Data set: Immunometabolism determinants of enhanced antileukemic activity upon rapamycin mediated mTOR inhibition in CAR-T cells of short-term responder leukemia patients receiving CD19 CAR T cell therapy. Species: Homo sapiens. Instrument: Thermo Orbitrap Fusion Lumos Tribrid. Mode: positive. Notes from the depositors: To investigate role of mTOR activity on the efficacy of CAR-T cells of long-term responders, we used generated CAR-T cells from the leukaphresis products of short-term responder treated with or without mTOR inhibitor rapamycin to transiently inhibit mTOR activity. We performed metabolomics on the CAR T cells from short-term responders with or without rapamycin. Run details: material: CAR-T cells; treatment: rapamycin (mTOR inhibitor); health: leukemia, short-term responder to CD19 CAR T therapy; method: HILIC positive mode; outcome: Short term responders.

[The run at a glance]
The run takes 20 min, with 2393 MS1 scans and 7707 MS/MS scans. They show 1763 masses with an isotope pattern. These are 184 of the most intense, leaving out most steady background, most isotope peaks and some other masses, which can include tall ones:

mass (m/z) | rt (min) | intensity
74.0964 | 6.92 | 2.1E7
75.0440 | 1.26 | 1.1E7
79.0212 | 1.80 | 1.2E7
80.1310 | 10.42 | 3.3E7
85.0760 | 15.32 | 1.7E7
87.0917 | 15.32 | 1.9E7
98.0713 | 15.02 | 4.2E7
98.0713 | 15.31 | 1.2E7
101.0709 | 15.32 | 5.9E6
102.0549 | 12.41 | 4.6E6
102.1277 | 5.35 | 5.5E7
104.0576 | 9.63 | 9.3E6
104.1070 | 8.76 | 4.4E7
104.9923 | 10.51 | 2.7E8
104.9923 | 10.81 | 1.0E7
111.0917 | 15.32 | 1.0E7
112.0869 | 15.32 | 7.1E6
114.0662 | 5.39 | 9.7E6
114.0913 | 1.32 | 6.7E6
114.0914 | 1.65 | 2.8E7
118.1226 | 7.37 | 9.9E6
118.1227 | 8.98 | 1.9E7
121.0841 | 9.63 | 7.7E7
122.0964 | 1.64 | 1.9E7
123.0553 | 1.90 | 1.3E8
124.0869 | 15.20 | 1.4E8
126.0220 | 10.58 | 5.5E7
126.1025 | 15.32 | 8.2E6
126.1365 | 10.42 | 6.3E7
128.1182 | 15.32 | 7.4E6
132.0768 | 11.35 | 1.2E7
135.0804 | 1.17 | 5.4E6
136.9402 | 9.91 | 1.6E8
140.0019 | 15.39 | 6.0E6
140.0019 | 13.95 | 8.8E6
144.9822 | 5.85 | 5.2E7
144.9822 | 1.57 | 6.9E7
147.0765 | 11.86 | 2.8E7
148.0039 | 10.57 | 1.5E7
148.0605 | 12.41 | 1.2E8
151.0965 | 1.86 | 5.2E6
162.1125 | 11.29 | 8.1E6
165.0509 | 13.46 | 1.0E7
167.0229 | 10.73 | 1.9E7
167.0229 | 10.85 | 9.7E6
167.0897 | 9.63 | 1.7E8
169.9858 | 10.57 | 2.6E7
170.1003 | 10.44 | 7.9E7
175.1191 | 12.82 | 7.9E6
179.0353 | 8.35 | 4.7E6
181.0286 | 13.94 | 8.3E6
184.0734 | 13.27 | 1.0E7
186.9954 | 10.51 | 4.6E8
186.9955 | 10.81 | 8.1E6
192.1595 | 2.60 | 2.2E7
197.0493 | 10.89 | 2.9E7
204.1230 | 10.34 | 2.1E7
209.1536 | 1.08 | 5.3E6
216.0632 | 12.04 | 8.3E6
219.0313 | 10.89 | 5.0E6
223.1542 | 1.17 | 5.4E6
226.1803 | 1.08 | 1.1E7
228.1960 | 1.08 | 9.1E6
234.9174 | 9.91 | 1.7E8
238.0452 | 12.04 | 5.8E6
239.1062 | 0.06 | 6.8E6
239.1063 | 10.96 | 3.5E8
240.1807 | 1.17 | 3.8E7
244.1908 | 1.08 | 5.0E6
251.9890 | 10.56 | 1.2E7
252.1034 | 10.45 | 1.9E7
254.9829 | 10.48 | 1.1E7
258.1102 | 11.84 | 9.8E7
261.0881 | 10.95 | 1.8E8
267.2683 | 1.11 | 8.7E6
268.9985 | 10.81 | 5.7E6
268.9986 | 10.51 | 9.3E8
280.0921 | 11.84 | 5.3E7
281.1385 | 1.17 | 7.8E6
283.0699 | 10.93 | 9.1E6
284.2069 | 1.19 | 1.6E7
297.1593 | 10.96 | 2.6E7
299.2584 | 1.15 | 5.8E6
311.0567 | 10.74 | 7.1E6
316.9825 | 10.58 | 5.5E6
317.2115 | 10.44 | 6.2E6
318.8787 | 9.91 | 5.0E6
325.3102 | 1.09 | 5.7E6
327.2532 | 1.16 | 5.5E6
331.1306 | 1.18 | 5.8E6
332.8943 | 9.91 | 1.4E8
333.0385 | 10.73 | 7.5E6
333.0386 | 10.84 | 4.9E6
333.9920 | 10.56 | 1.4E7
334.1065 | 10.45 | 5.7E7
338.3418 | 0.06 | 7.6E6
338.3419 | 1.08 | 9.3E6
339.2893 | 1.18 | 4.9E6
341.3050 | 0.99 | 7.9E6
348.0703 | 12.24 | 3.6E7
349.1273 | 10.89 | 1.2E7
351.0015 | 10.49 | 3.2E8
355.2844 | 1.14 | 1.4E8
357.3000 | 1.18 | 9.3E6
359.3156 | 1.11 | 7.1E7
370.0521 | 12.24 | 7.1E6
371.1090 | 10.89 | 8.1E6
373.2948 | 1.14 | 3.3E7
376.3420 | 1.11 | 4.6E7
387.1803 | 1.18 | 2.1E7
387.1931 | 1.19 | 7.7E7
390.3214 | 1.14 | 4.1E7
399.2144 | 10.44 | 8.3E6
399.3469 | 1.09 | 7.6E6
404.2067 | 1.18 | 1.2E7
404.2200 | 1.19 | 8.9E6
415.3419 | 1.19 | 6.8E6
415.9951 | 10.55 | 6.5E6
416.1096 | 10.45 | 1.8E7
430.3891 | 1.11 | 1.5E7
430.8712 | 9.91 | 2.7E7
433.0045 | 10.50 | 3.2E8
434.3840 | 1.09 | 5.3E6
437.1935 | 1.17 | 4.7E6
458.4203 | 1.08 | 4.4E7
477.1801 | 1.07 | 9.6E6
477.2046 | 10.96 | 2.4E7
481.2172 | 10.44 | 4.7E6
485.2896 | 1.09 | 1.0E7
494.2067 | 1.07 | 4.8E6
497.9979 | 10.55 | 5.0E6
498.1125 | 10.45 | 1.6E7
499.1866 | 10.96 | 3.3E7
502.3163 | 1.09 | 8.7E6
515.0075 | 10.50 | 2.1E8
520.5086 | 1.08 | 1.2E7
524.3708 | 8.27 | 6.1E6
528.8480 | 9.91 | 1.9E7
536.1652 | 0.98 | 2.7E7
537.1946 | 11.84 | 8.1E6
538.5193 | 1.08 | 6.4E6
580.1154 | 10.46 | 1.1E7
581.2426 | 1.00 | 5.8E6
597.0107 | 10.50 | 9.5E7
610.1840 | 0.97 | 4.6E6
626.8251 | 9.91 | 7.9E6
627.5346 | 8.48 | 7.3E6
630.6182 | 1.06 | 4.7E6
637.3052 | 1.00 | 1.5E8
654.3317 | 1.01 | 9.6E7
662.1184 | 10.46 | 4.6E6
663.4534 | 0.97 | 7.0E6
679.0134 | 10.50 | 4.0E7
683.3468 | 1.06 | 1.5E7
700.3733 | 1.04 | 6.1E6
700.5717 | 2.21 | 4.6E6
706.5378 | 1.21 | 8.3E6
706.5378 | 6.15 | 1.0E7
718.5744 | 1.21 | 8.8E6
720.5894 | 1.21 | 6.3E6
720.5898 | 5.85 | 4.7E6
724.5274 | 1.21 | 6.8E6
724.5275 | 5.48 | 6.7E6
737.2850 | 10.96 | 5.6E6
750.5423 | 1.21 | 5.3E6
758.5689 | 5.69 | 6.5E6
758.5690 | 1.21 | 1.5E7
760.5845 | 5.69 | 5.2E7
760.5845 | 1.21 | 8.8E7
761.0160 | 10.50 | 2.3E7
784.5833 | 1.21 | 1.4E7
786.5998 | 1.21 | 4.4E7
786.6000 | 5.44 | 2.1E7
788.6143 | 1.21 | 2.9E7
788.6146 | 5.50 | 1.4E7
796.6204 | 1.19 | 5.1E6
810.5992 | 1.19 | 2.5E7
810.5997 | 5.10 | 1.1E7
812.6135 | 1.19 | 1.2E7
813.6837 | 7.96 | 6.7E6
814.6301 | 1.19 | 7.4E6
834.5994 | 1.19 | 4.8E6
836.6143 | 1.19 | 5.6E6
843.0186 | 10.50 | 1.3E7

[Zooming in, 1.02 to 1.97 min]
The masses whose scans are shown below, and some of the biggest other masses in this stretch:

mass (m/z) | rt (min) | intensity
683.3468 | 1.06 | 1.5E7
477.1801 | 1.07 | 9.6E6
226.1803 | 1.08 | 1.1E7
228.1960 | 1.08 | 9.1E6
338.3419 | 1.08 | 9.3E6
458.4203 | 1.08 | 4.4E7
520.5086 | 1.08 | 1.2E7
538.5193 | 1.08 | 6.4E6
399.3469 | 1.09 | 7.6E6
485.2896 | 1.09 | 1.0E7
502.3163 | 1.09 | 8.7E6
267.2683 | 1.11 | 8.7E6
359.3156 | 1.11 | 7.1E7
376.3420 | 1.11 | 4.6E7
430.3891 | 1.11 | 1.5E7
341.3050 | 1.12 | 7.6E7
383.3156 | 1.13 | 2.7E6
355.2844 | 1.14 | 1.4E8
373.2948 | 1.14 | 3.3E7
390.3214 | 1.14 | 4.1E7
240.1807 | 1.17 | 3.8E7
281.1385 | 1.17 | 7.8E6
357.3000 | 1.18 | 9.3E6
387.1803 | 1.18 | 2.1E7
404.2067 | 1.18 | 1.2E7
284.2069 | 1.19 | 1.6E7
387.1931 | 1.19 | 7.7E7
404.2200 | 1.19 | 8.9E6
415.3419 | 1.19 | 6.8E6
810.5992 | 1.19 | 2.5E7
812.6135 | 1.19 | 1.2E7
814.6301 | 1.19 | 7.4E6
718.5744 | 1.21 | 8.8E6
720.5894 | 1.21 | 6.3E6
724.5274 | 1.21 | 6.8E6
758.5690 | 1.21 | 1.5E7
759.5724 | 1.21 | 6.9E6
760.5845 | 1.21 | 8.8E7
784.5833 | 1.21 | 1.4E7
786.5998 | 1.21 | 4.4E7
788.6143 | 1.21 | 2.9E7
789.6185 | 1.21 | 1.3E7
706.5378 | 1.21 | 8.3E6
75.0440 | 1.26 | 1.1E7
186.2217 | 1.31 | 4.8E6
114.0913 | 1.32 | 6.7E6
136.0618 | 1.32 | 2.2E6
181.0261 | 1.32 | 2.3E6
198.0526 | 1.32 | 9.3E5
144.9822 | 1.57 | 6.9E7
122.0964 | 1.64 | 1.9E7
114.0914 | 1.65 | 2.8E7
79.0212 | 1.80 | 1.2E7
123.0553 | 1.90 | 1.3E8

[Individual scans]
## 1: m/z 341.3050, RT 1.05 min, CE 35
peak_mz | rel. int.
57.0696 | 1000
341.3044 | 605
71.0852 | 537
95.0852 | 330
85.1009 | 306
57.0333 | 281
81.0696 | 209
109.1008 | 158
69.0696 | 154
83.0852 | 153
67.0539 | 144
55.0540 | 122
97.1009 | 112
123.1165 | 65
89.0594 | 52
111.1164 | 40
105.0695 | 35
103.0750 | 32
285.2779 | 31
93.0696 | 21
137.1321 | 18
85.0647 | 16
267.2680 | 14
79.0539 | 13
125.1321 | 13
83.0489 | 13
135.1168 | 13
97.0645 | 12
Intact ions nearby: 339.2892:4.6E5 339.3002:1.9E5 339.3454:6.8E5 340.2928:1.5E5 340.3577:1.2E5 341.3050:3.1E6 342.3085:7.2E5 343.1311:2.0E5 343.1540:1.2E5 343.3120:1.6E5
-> The ion is C21H41O3+. Estimated probability 1.00. Class: Glycerolipids. May be an in-source fragment.
Peak formulas, by exact mass: 55.0540: C4H7+; 57.0333: C3H5O+; 57.0696: C4H9+; 67.0539: C5H7+; 69.0696: C5H9+; 71.0852: C5H11+; 81.0696: C6H9+; 83.0852: C6H11+; 85.1009: C6H13+; 95.0852: C7H11+; 97.1009: C7H13+; 109.1008: C8H13+; 123.1165: C9H15+; 341.3044: C21H41O3+ (precursor)

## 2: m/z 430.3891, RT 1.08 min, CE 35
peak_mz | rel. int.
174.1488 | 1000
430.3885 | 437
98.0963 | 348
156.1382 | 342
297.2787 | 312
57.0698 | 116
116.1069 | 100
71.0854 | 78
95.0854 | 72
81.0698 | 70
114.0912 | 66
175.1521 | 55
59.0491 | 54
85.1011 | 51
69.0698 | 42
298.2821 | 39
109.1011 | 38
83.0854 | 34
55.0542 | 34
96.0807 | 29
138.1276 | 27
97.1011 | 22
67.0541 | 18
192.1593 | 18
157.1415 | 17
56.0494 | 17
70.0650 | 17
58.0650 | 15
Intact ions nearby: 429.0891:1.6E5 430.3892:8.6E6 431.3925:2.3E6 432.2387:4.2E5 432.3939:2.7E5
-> The ion is C25H52NO4+. Estimated probability 0.99. Class: Fatty Acyls.
Peak formulas, by exact mass: 57.0698: C4H9+; 59.0491: C3H7O+; 69.0698: C5H9+; 71.0854: C5H11+; 81.0698: C6H9+; 85.1011: C6H13+; 95.0854: C7H11+; 98.0963: C6H12N+; 114.0912: C6H12NO+; 116.1069: C6H14NO+; 156.1382: C9H18NO+; 174.1488: C9H20NO2+; 297.2787: C19H37O2+ loss of C6H15NO2; 430.3885: C25H52NO4+ (precursor)

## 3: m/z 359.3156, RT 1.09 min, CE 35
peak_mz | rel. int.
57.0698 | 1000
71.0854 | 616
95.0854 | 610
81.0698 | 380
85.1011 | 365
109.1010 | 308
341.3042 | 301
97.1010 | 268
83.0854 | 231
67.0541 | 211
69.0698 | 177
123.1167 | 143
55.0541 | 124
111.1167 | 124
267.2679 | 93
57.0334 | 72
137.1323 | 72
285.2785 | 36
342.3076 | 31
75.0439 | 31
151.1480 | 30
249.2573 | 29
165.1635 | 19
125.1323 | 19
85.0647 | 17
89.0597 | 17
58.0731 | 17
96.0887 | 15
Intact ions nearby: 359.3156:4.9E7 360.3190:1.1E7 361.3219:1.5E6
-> C21H42O4, seen as [M+H]+: MG 18:0. Class: monoacylglycerol.
Peak formulas, by exact mass: 55.0541: C4H7+; 57.0334: C3H5O+; 57.0698: C4H9+; 67.0541: C5H7+; 69.0698: C5H9+; 71.0854: C5H11+; 75.0439: C3H7O2+; 81.0698: C6H9+; 83.0854: C6H11+; 85.0647: C5H9O+; 85.1011: C6H13+; 95.0854: C7H11+; 97.1010: C7H13+; 109.1010: C8H13+; 111.1167: C8H15+; 123.1167: C9H15+; 137.1323: C10H17+; 151.1480: C11H19+; 285.2785: C18H37O2+ loss of C3H6O2; 341.3042: C21H41O3+ loss of H2O

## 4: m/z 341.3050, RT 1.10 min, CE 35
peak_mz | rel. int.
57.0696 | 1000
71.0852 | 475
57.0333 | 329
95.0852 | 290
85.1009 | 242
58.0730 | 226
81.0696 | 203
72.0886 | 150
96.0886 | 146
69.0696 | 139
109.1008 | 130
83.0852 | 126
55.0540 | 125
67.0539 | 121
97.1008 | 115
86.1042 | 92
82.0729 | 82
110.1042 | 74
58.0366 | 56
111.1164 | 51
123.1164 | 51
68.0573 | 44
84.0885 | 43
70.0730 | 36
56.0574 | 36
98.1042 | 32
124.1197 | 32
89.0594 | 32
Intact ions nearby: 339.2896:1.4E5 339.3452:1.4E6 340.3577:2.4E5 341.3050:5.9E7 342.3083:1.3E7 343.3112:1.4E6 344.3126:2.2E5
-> Comes out with scan 3, and the two masses fit one molecule, C21H42O4, as [M+H]+ there and [M+H-H2O]+ here. So this ion is probably C21H41O3+.
Peak formulas, by exact mass: 55.0540: C4H7+; 57.0333: C3H5O+; 57.0696: C4H9+; 67.0539: C5H7+; 69.0696: C5H9+; 71.0852: C5H11+; 81.0696: C6H9+; 83.0852: C6H11+; 85.1009: C6H13+; 95.0852: C7H11+; 97.1008: C7H13+; 109.1008: C8H13+; 111.1164: C8H15+; 123.1164: C9H15+

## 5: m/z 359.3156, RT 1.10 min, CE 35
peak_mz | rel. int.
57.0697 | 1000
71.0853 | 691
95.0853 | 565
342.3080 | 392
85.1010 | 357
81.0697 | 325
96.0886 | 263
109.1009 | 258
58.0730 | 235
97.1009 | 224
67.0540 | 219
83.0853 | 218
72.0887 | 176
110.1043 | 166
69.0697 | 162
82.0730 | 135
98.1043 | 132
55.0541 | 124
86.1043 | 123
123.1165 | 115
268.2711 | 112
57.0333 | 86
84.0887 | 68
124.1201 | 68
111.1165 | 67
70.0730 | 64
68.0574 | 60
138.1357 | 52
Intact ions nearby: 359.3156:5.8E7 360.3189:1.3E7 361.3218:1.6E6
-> Lipid MG 18:0 (C21H42O4, [M+H]+), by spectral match. Belongs to monoacylglycerol.
Peak formulas, by exact mass: 55.0541: C4H7+; 57.0333: C3H5O+; 57.0697: C4H9+; 67.0540: C5H7+; 69.0697: C5H9+; 71.0853: C5H11+; 81.0697: C6H9+; 83.0853: C6H11+; 85.1010: C6H13+; 95.0853: C7H11+; 97.1009: C7H13+; 109.1009: C8H13+; 111.1165: C8H15+; 123.1165: C9H15+

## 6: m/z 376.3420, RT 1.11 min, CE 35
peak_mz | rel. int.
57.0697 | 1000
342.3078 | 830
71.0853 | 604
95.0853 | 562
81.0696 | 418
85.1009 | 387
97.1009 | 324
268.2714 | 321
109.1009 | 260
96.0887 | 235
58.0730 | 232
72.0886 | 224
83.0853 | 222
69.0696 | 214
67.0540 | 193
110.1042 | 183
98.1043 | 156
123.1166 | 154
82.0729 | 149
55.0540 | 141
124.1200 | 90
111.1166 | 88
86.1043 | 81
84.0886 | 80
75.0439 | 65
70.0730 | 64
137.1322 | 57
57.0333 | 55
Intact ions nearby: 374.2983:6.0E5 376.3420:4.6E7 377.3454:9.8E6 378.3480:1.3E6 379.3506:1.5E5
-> Appears at about the same time as scan 3, and the two masses fit one molecule, C21H42O4, as [M+H]+ there and [M+NH4]+ here. Lipid MG 18:0 (C21H42O4, [M+NH4]+); chains and positions are not fixed. Estimated probability 0.91.
Peak formulas, by exact mass: 55.0540: C4H7+; 57.0333: C3H5O+; 57.0697: C4H9+; 67.0540: C5H7+; 69.0696: C5H9+; 71.0853: C5H11+; 75.0439: C3H7O2+; 81.0696: C6H9+; 83.0853: C6H11+; 85.1009: C6H13+; 95.0853: C7H11+; 97.1009: C7H13+; 109.1009: C8H13+; 111.1166: C8H15+; 123.1166: C9H15+; 137.1322: C10H17+

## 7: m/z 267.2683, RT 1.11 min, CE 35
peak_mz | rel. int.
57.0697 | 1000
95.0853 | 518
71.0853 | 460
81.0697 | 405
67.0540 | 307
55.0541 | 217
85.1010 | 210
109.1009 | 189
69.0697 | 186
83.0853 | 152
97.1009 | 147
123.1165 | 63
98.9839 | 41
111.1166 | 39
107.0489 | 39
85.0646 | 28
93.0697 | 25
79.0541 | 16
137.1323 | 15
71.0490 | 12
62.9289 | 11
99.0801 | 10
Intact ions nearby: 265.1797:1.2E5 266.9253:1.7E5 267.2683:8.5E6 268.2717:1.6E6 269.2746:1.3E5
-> The ion is C18H35O+. Estimated probability 1.00. Class: Fatty Acyls.
Peak formulas, by exact mass: 55.0541: C4H7+; 57.0697: C4H9+; 67.0540: C5H7+; 69.0697: C5H9+ loss of C13H26O; 71.0853: C5H11+ loss of C13H24O; 81.0697: C6H9+ loss of C12H26O; 83.0853: C6H11+ loss of C12H24O; 85.1010: C6H13+ loss of C12H22O; 95.0853: C7H11+ loss of C11H24O; 97.1009: C7H13+ loss of C11H22O; 109.1009: C8H13+ loss of C10H22O; 123.1165: C9H15+ loss of C9H20O

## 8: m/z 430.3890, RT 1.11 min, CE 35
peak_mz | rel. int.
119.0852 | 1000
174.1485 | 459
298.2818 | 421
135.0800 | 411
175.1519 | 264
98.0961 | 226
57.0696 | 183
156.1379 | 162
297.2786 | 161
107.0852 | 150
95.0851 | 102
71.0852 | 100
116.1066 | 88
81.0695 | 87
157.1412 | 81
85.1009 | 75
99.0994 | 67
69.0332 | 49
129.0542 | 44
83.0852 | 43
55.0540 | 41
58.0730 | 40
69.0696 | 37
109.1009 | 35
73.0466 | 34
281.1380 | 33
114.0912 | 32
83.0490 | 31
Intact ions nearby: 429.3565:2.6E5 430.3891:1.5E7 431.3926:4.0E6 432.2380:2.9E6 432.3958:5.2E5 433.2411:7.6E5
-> Tentative composition C25H52NO4+. Estimated probability 0.70.
Peak formulas, by exact mass: 55.0540: C4H7+; 57.0696: C4H9+; 69.0332: C4H5O+; 71.0852: C5H11+; 81.0695: C6H9+; 83.0852: C6H11+; 85.1009: C6H13+; 95.0851: C7H11+; 98.0961: C6H12N+; 107.0852: C8H11+; 116.1066: C6H14NO+; 119.0852: C9H11+; 129.0542: C6H9O3+; 135.0800: C9H11O+; 156.1379: C9H18NO+; 174.1485: C9H20NO2+; 297.2786: C19H37O2+ loss of C6H15NO2
Candidates for C25H51NO4 [M+H]+, with the chance of each: 17% CCCCCCCCCCCCCCCC(=O)OC(C)CN(CC(C)O)CC(C)O (in silico); 83% other

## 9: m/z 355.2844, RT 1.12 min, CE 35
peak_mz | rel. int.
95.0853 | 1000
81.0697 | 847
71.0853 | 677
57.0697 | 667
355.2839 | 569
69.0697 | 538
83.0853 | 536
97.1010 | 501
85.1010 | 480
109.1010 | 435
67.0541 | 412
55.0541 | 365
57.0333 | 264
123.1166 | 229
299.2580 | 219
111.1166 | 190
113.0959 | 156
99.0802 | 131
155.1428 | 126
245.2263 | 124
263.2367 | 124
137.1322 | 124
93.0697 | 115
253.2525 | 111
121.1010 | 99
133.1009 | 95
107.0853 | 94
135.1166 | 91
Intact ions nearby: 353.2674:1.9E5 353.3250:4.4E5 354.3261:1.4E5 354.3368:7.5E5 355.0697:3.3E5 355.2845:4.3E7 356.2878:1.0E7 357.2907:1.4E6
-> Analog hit: MG 18:1 | [M+H-H2O]+ | delta +15.9949 | +O. That gives C21H39O4+. Reads as an extra oxygen (hydroxylated or oxidized form). The link is tentative.
Peak formulas, by exact mass: 55.0541: C4H7+; 57.0333: C3H5O+; 57.0697: C4H9+; 67.0541: C5H7+; 69.0697: C5H9+; 71.0853: C5H11+; 81.0697: C6H9+; 83.0853: C6H11+; 85.1010: C6H13+; 93.0697: C7H9+; 95.0853: C7H11+; 97.1010: C7H13+; 99.0802: C6H11O+; 107.0853: C8H11+; 109.1010: C8H13+; 111.1166: C8H15+; 113.0959: C7H13O+; 121.1010: C9H13+; 123.1166: C9H15+; 133.1009: C10H13+; 135.1166: C10H15+; 137.1322: C10H17+; 263.2367: C18H31O+ loss of C3H8O3; 355.2839: C21H39O4+ (precursor)

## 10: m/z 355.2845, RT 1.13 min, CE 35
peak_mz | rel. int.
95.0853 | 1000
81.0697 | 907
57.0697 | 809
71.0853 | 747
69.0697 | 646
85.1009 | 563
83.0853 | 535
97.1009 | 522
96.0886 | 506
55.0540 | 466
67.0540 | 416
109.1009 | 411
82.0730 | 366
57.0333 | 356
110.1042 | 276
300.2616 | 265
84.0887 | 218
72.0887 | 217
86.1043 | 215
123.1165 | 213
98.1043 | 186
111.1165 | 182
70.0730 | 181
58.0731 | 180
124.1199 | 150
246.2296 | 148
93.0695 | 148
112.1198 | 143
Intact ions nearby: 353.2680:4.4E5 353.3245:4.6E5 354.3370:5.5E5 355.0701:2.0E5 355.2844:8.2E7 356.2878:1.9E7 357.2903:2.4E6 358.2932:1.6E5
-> The ion is C21H39O4+. Estimated probability 0.97.
Peak formulas, by exact mass: 55.0540: C4H7+; 57.0333: C3H5O+; 57.0697: C4H9+; 67.0540: C5H7+; 69.0697: C5H9+; 71.0853: C5H11+; 81.0697: C6H9+; 83.0853: C6H11+; 85.1009: C6H13+; 93.0695: C7H9+; 95.0853: C7H11+; 97.1009: C7H13+; 109.1009: C8H13+; 111.1165: C8H15+; 123.1165: C9H15+

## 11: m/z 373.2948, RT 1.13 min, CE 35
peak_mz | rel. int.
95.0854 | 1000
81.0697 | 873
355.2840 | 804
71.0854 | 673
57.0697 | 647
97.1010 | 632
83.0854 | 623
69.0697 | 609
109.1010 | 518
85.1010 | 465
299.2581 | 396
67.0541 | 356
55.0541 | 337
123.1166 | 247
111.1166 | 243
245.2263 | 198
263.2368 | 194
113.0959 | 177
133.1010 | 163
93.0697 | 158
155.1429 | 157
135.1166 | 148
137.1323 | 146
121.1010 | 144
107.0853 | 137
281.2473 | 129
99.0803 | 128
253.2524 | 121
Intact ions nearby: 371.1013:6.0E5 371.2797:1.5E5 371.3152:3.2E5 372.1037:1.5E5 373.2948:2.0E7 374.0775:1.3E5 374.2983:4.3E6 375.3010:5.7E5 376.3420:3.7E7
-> Lipid MG 18:1;O (C21H40O5, [M+H]+); chains and positions are not fixed. Estimated probability 0.90.
Peak formulas, by exact mass: 55.0541: C4H7+; 57.0697: C4H9+; 67.0541: C5H7+; 69.0697: C5H9+; 71.0854: C5H11+; 81.0697: C6H9+; 83.0854: C6H11+; 85.1010: C6H13+; 93.0697: C7H9+; 95.0854: C7H11+; 97.1010: C7H13+; 99.0803: C6H11O+; 107.0853: C8H11+; 109.1010: C8H13+; 111.1166: C8H15+; 113.0959: C7H13O+; 121.1010: C9H13+; 123.1166: C9H15+; 133.1010: C10H13+; 135.1166: C10H15+; 137.1323: C10H17+; 155.1429: C10H19O+; 245.2263: C18H29+; 253.2524: C17H33O+ loss of C4H8O4; 263.2368: C18H31O+; 281.2473: C18H33O2+ loss of C3H8O3; 299.2581: C18H35O3+ loss of C3H6O2; 355.2840: C21H39O4+ loss of H2O

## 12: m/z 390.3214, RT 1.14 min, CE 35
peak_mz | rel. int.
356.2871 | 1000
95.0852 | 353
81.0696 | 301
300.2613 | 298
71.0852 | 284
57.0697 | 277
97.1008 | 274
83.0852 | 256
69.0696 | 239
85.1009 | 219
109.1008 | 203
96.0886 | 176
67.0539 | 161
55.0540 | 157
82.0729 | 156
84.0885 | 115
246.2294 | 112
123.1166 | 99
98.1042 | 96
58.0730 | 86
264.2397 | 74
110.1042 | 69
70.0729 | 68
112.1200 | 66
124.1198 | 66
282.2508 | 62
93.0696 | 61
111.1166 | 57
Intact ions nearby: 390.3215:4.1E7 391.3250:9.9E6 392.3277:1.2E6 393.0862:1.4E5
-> Comes out with scan 11, and together they fit one molecule, C21H40O5, as [M+H]+ there and [M+NH4]+ here. The ion is then C21H44NO5+.
Peak formulas, by exact mass: 55.0540: C4H7+; 57.0697: C4H9+; 67.0539: C5H7+; 69.0696: C5H9+; 71.0852: C5H11+; 81.0696: C6H9+; 83.0852: C6H11+; 85.1009: C6H13+; 93.0696: C7H9+; 95.0852: C7H11+; 97.1008: C7H13+; 109.1008: C8H13+; 111.1166: C8H15+; 123.1166: C9H15+

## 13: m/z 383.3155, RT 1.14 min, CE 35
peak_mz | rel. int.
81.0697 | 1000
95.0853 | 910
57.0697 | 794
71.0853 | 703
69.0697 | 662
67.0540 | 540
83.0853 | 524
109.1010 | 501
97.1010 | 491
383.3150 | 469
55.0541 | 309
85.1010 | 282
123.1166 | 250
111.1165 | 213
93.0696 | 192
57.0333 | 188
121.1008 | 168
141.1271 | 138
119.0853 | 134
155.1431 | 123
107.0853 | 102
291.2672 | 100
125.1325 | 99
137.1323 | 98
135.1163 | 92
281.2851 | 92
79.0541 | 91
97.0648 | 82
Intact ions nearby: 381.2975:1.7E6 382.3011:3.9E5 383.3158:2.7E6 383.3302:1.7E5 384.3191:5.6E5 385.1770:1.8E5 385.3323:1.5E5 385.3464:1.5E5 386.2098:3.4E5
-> C23H43O4+; most likely C23H44O5 as [M+H-H2O]+. No structure assigned. Estimated probability 0.72. Class: Glycerolipids.
Peak formulas, by exact mass: 55.0541: C4H7+; 57.0333: C3H5O+; 57.0697: C4H9+; 67.0540: C5H7+; 69.0697: C5H9+; 71.0853: C5H11+; 79.0541: C6H7+; 81.0697: C6H9+; 83.0853: C6H11+; 85.1010: C6H13+; 93.0696: C7H9+; 95.0853: C7H11+; 97.0648: C6H9O+; 97.1010: C7H13+; 107.0853: C8H11+; 109.1010: C8H13+; 111.1165: C8H15+; 119.0853: C9H11+; 121.1008: C9H13+; 123.1166: C9H15+; 125.1325: C9H17+; 135.1163: C10H15+; 137.1323: C10H17+; 141.1271: C9H17O+; 155.1431: C10H19O+; 291.2672: C20H35O+ loss of C3H8O3; 383.3150: C23H43O4+ (precursor)

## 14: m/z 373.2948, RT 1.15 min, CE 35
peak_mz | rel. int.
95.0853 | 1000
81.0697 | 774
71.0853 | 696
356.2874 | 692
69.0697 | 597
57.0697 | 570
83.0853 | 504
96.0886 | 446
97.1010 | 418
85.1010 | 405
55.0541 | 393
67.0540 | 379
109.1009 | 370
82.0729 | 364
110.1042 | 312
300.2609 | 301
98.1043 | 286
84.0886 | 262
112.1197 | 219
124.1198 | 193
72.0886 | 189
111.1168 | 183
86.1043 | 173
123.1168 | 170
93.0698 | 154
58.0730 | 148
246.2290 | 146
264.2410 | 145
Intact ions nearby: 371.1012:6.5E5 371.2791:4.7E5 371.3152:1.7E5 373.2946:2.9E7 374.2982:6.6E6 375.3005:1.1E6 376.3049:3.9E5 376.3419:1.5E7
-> Level 3: related to MG 16:0, with +C2H2O (+42.0106 Da). Formula C21H40O5, [M+H]+. Treat the relationship as a lead only.
Peak formulas, by exact mass: 55.0541: C4H7+; 57.0697: C4H9+; 67.0540: C5H7+; 69.0697: C5H9+; 71.0853: C5H11+; 81.0697: C6H9+; 83.0853: C6H11+; 85.1010: C6H13+; 93.0698: C7H9+; 95.0853: C7H11+; 97.1010: C7H13+; 109.1009: C8H13+; 111.1168: C8H15+; 123.1168: C9H15+

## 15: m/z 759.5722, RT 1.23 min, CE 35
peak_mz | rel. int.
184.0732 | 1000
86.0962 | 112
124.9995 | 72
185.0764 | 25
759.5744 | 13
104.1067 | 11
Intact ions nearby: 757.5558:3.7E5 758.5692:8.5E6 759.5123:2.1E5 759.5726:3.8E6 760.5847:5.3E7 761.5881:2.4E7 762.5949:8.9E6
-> Tentatively the lipid PC 34:2 (C42H80NO8P, [M+H]+). What was isolated is the M+1 isotope of that ion. Estimated probability 0.50.

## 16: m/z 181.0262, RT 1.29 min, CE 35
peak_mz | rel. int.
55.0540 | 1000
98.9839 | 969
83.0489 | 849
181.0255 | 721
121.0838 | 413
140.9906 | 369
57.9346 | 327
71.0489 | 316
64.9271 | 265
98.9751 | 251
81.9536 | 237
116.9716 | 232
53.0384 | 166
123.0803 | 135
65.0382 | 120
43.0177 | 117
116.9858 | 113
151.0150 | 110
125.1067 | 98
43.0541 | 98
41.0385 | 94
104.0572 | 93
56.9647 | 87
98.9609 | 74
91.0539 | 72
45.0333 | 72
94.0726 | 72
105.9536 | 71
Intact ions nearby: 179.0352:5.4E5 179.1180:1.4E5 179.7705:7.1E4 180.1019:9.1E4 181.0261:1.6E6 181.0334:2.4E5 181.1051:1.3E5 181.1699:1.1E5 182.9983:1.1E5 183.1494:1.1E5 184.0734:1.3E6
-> Tentative composition C5H10O5P+. Estimated probability 0.69.
Peak formulas, by exact mass: 41.0385: C3H5+ loss of C2H5O5P; 43.0177: C2H3O+ loss of C3H7O4P; 43.0541: C3H7+ loss of C2H3O5P; 45.0333: C2H5O+ loss of C3H5O4P; 53.0384: C4H5+ loss of CH5O5P; 55.0540: C4H7+ loss of CH3O5P; 65.0382: C5H5+; 71.0489: C4H7O+ loss of CH3O4P; 83.0489: C5H7O+ loss of H3PO4; 98.9839: H4O4P+ loss of C5H6O; 151.0150: C4H8O4P+ loss of CH2O; 181.0255: C5H10O5P+ (precursor)

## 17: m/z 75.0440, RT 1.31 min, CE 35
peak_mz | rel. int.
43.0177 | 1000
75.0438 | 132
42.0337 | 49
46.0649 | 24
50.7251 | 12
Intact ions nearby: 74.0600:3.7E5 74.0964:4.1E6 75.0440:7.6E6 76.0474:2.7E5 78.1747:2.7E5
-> C3H7O2+; most likely C3H6O2 as [M+H]+. No structure assigned. Estimated probability 0.99.
Peak formulas, by exact mass: 43.0177: C2H3O+ loss of CH4O; 75.0438: C3H7O2+ (precursor)
Candidates for C3H6O2 [M+H]+, with the chance of each: 41% Methyl acetate, COC(C)=O; 59% other

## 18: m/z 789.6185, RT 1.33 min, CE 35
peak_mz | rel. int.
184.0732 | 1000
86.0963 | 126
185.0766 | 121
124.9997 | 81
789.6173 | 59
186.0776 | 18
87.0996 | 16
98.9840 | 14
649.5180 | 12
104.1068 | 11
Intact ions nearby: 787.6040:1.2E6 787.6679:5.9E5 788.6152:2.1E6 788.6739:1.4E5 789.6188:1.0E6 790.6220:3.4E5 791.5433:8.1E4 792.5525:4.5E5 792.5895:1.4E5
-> Likely the lipid PC 36:1 (C44H86NO8P, [M+H]+). What was isolated is the M+1 isotope of that ion. Estimated probability 0.85.

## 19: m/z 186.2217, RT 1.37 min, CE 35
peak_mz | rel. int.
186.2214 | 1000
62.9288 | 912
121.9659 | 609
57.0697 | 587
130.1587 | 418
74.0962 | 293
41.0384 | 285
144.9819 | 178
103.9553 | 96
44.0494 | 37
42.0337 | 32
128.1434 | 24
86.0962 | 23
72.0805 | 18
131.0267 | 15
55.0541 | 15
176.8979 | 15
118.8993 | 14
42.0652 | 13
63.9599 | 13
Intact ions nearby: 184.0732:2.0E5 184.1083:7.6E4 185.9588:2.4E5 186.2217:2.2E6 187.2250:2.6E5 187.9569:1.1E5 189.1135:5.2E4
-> The ion is C12H28N+.

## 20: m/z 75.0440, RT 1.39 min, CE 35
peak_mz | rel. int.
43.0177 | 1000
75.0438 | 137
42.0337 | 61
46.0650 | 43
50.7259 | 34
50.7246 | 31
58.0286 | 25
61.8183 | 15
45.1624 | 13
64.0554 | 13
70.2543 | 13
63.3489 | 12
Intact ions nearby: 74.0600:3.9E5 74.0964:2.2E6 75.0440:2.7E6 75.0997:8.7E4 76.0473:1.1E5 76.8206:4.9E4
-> C3H7O2+; most likely C3H6O2 as [M+H]+. No structure assigned. Estimated probability 0.99.
Peak formulas, by exact mass: 43.0177: C2H3O+ loss of CH4O; 75.0438: C3H7O2+ (precursor)
Candidates for C3H6O2 [M+H]+, with the chance of each: 41% Methyl acetate, COC(C)=O; 59% other

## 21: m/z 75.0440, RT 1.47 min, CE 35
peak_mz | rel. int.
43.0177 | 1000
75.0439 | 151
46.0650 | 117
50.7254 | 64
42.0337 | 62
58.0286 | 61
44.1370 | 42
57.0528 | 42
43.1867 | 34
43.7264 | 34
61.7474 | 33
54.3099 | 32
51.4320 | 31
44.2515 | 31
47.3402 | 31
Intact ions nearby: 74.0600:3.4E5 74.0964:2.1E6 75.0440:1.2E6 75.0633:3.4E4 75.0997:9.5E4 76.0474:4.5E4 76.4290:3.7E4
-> C3H7O2+; most likely C3H6O2 as [M+H]+. No structure assigned. Estimated probability 0.99.
Peak formulas, by exact mass: 43.0177: C2H3O+ loss of CH4O; 75.0439: C3H7O2+ (precursor)
Candidates for C3H6O2 [M+H]+, with the chance of each: 41% Methyl acetate, COC(C)=O; 59% other

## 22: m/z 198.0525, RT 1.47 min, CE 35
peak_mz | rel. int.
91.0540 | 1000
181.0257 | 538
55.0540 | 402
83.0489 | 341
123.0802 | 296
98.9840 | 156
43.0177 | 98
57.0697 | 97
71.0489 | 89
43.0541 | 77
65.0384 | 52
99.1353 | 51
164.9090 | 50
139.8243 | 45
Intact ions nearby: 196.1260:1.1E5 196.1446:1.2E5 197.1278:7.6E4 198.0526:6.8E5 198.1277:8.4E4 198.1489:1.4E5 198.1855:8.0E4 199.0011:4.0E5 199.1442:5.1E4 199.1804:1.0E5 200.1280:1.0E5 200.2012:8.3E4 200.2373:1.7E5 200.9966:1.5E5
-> Tentative composition C5H13NO5P+. This spectrum alone may not be enough to confirm it. Estimated probability 0.83.
Peak formulas, by exact mass: 43.0177: C2H3O+ loss of C3H10NO4P; 43.0541: C3H7+ loss of C2H6NO5P; 55.0540: C4H7+ loss of CH6NO5P; 57.0697: C4H9+ loss of CH4NO5P; 65.0384: C5H5+; 71.0489: C4H7O+ loss of CH6NO4P; 83.0489: C5H7O+; 98.9840: H4O4P+ loss of C5H9NO; 181.0257: C5H10O5P+ loss of NH3

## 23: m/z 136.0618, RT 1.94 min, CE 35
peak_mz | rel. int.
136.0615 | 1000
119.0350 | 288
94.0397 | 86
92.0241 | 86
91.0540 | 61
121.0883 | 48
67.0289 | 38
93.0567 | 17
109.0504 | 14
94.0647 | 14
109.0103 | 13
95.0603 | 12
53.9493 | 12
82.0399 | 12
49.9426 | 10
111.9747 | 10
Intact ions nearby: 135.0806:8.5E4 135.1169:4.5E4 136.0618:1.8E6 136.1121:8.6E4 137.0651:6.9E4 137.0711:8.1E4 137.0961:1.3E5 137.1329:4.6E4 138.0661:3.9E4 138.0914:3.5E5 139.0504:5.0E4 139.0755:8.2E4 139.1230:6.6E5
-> The ion is C5H6N5+. Estimated probability 1.00. Class: Imidazopyrimidines.
Peak formulas, by exact mass: 67.0289: C3H3N2+ loss of C2H3N3; 82.0399: C3H4N3+ loss of C2H2N2; 92.0241: C4H2N3+ loss of CH4N2; 94.0397: C4H4N3+ loss of CH2N2; 109.0504: C4H5N4+ loss of HCN; 119.0350: C5H3N4+ loss of NH3; 136.0615: C5H6N5+ (precursor)

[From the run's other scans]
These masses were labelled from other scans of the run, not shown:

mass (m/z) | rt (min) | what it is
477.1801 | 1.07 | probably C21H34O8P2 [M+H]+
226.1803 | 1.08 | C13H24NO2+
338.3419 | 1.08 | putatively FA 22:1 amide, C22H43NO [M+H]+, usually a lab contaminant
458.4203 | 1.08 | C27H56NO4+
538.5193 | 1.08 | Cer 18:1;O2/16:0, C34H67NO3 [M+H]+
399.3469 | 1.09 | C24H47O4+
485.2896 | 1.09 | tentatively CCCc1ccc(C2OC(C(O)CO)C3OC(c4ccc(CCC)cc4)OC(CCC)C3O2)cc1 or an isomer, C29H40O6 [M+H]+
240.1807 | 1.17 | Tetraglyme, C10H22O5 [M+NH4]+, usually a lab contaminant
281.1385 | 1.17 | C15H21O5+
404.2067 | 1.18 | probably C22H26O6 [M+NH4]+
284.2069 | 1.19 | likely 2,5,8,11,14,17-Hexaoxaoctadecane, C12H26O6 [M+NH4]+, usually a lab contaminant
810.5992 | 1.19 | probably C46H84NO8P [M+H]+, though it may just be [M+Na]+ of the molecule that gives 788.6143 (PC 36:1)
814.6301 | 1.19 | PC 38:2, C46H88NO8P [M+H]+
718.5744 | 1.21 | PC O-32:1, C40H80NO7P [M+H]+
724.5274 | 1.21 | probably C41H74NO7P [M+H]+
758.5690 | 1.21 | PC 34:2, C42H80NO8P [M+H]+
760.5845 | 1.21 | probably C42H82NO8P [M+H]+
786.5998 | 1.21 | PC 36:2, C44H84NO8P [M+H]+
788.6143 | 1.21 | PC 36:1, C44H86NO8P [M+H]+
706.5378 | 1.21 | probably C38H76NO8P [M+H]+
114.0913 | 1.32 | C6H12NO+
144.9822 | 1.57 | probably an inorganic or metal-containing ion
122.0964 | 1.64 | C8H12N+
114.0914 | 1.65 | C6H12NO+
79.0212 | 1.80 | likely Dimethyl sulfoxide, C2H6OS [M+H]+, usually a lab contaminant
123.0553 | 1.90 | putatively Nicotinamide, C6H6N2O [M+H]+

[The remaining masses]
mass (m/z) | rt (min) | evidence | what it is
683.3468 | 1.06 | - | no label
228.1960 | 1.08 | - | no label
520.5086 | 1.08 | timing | probably [M+H-H2O]+ of the molecule that gives 538.5193 (Cer 18:1;O2/16:0)
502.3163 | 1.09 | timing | probably [M+NH4]+ of the molecule that gives 485.2896 (C29H40O6)
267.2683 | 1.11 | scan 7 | C18H35O+
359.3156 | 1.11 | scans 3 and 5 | putatively MG 18:0, C21H42O4 [M+H]+
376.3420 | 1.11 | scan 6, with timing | probably [M+NH4]+ of the molecule that gives 359.3156 (putatively MG 18:0)
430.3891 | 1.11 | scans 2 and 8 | C25H52NO4+
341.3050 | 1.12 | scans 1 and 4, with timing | probably [M+H-H2O]+ of the molecule that gives 359.3156 (putatively MG 18:0)
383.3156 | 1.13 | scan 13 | probably C23H44O5 [M+H-H2O]+
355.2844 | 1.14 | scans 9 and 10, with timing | probably [M+H-H2O]+ of the molecule that gives 373.2948 (MG 18:1;O)
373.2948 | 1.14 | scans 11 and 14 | MG 18:1;O, C21H40O5 [M+H]+
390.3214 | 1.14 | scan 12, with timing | probably [M+NH4]+ of the molecule that gives 373.2948 (MG 18:1;O)
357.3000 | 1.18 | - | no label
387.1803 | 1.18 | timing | probably [M+H]+ of the molecule that gives 404.2067 (C22H26O6)
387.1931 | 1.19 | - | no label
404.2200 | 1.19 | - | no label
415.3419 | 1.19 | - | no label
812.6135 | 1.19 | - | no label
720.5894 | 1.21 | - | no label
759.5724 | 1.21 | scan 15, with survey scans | probably an isotope peak of 758.5690
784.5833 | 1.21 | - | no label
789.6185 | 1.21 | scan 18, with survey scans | probably an isotope peak of 788.6143
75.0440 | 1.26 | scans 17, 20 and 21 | probably C3H6O2 [M+H]+
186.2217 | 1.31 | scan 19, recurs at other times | probably C12H28N+ (perhaps background, or a peak's tail)
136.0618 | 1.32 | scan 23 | C5H6N5+
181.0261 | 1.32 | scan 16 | tentatively C5H10O5P+
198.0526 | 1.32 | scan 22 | tentatively C5H13NO5P+

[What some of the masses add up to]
- At 1.08 min, 2 masses probably come from one molecule, Cer 18:1;O2/16:0 (C34H67NO3): 538.5193 [M+H]+ and 520.5086 [M+H-H2O]+.
- At 1.09 min, 2 masses probably come from one molecule, tentatively CCCc1ccc(C2OC(C(O)CO)C3OC(c4ccc(CCC)cc4)OC(CCC)C3O2)cc1 or an isomer (C29H40O6): 485.2896 [M+H]+ and 502.3163 [M+NH4]+.
- At 1.11 min, 3 masses probably come from one molecule, putatively MG 18:0 (C21H42O4): 359.3156 [M+H]+, 376.3420 [M+NH4]+ and 341.3050 [M+H-H2O]+.
- At 1.14 min, 3 masses probably come from one molecule, MG 18:1;O (C21H40O5): 373.2948 [M+H]+, 390.3214 [M+NH4]+ and 355.2844 [M+H-H2O]+.
- At 1.18 min, 2 masses probably come from one molecule, C22H26O6: 404.2067 [M+NH4]+ and 387.1803 [M+H]+.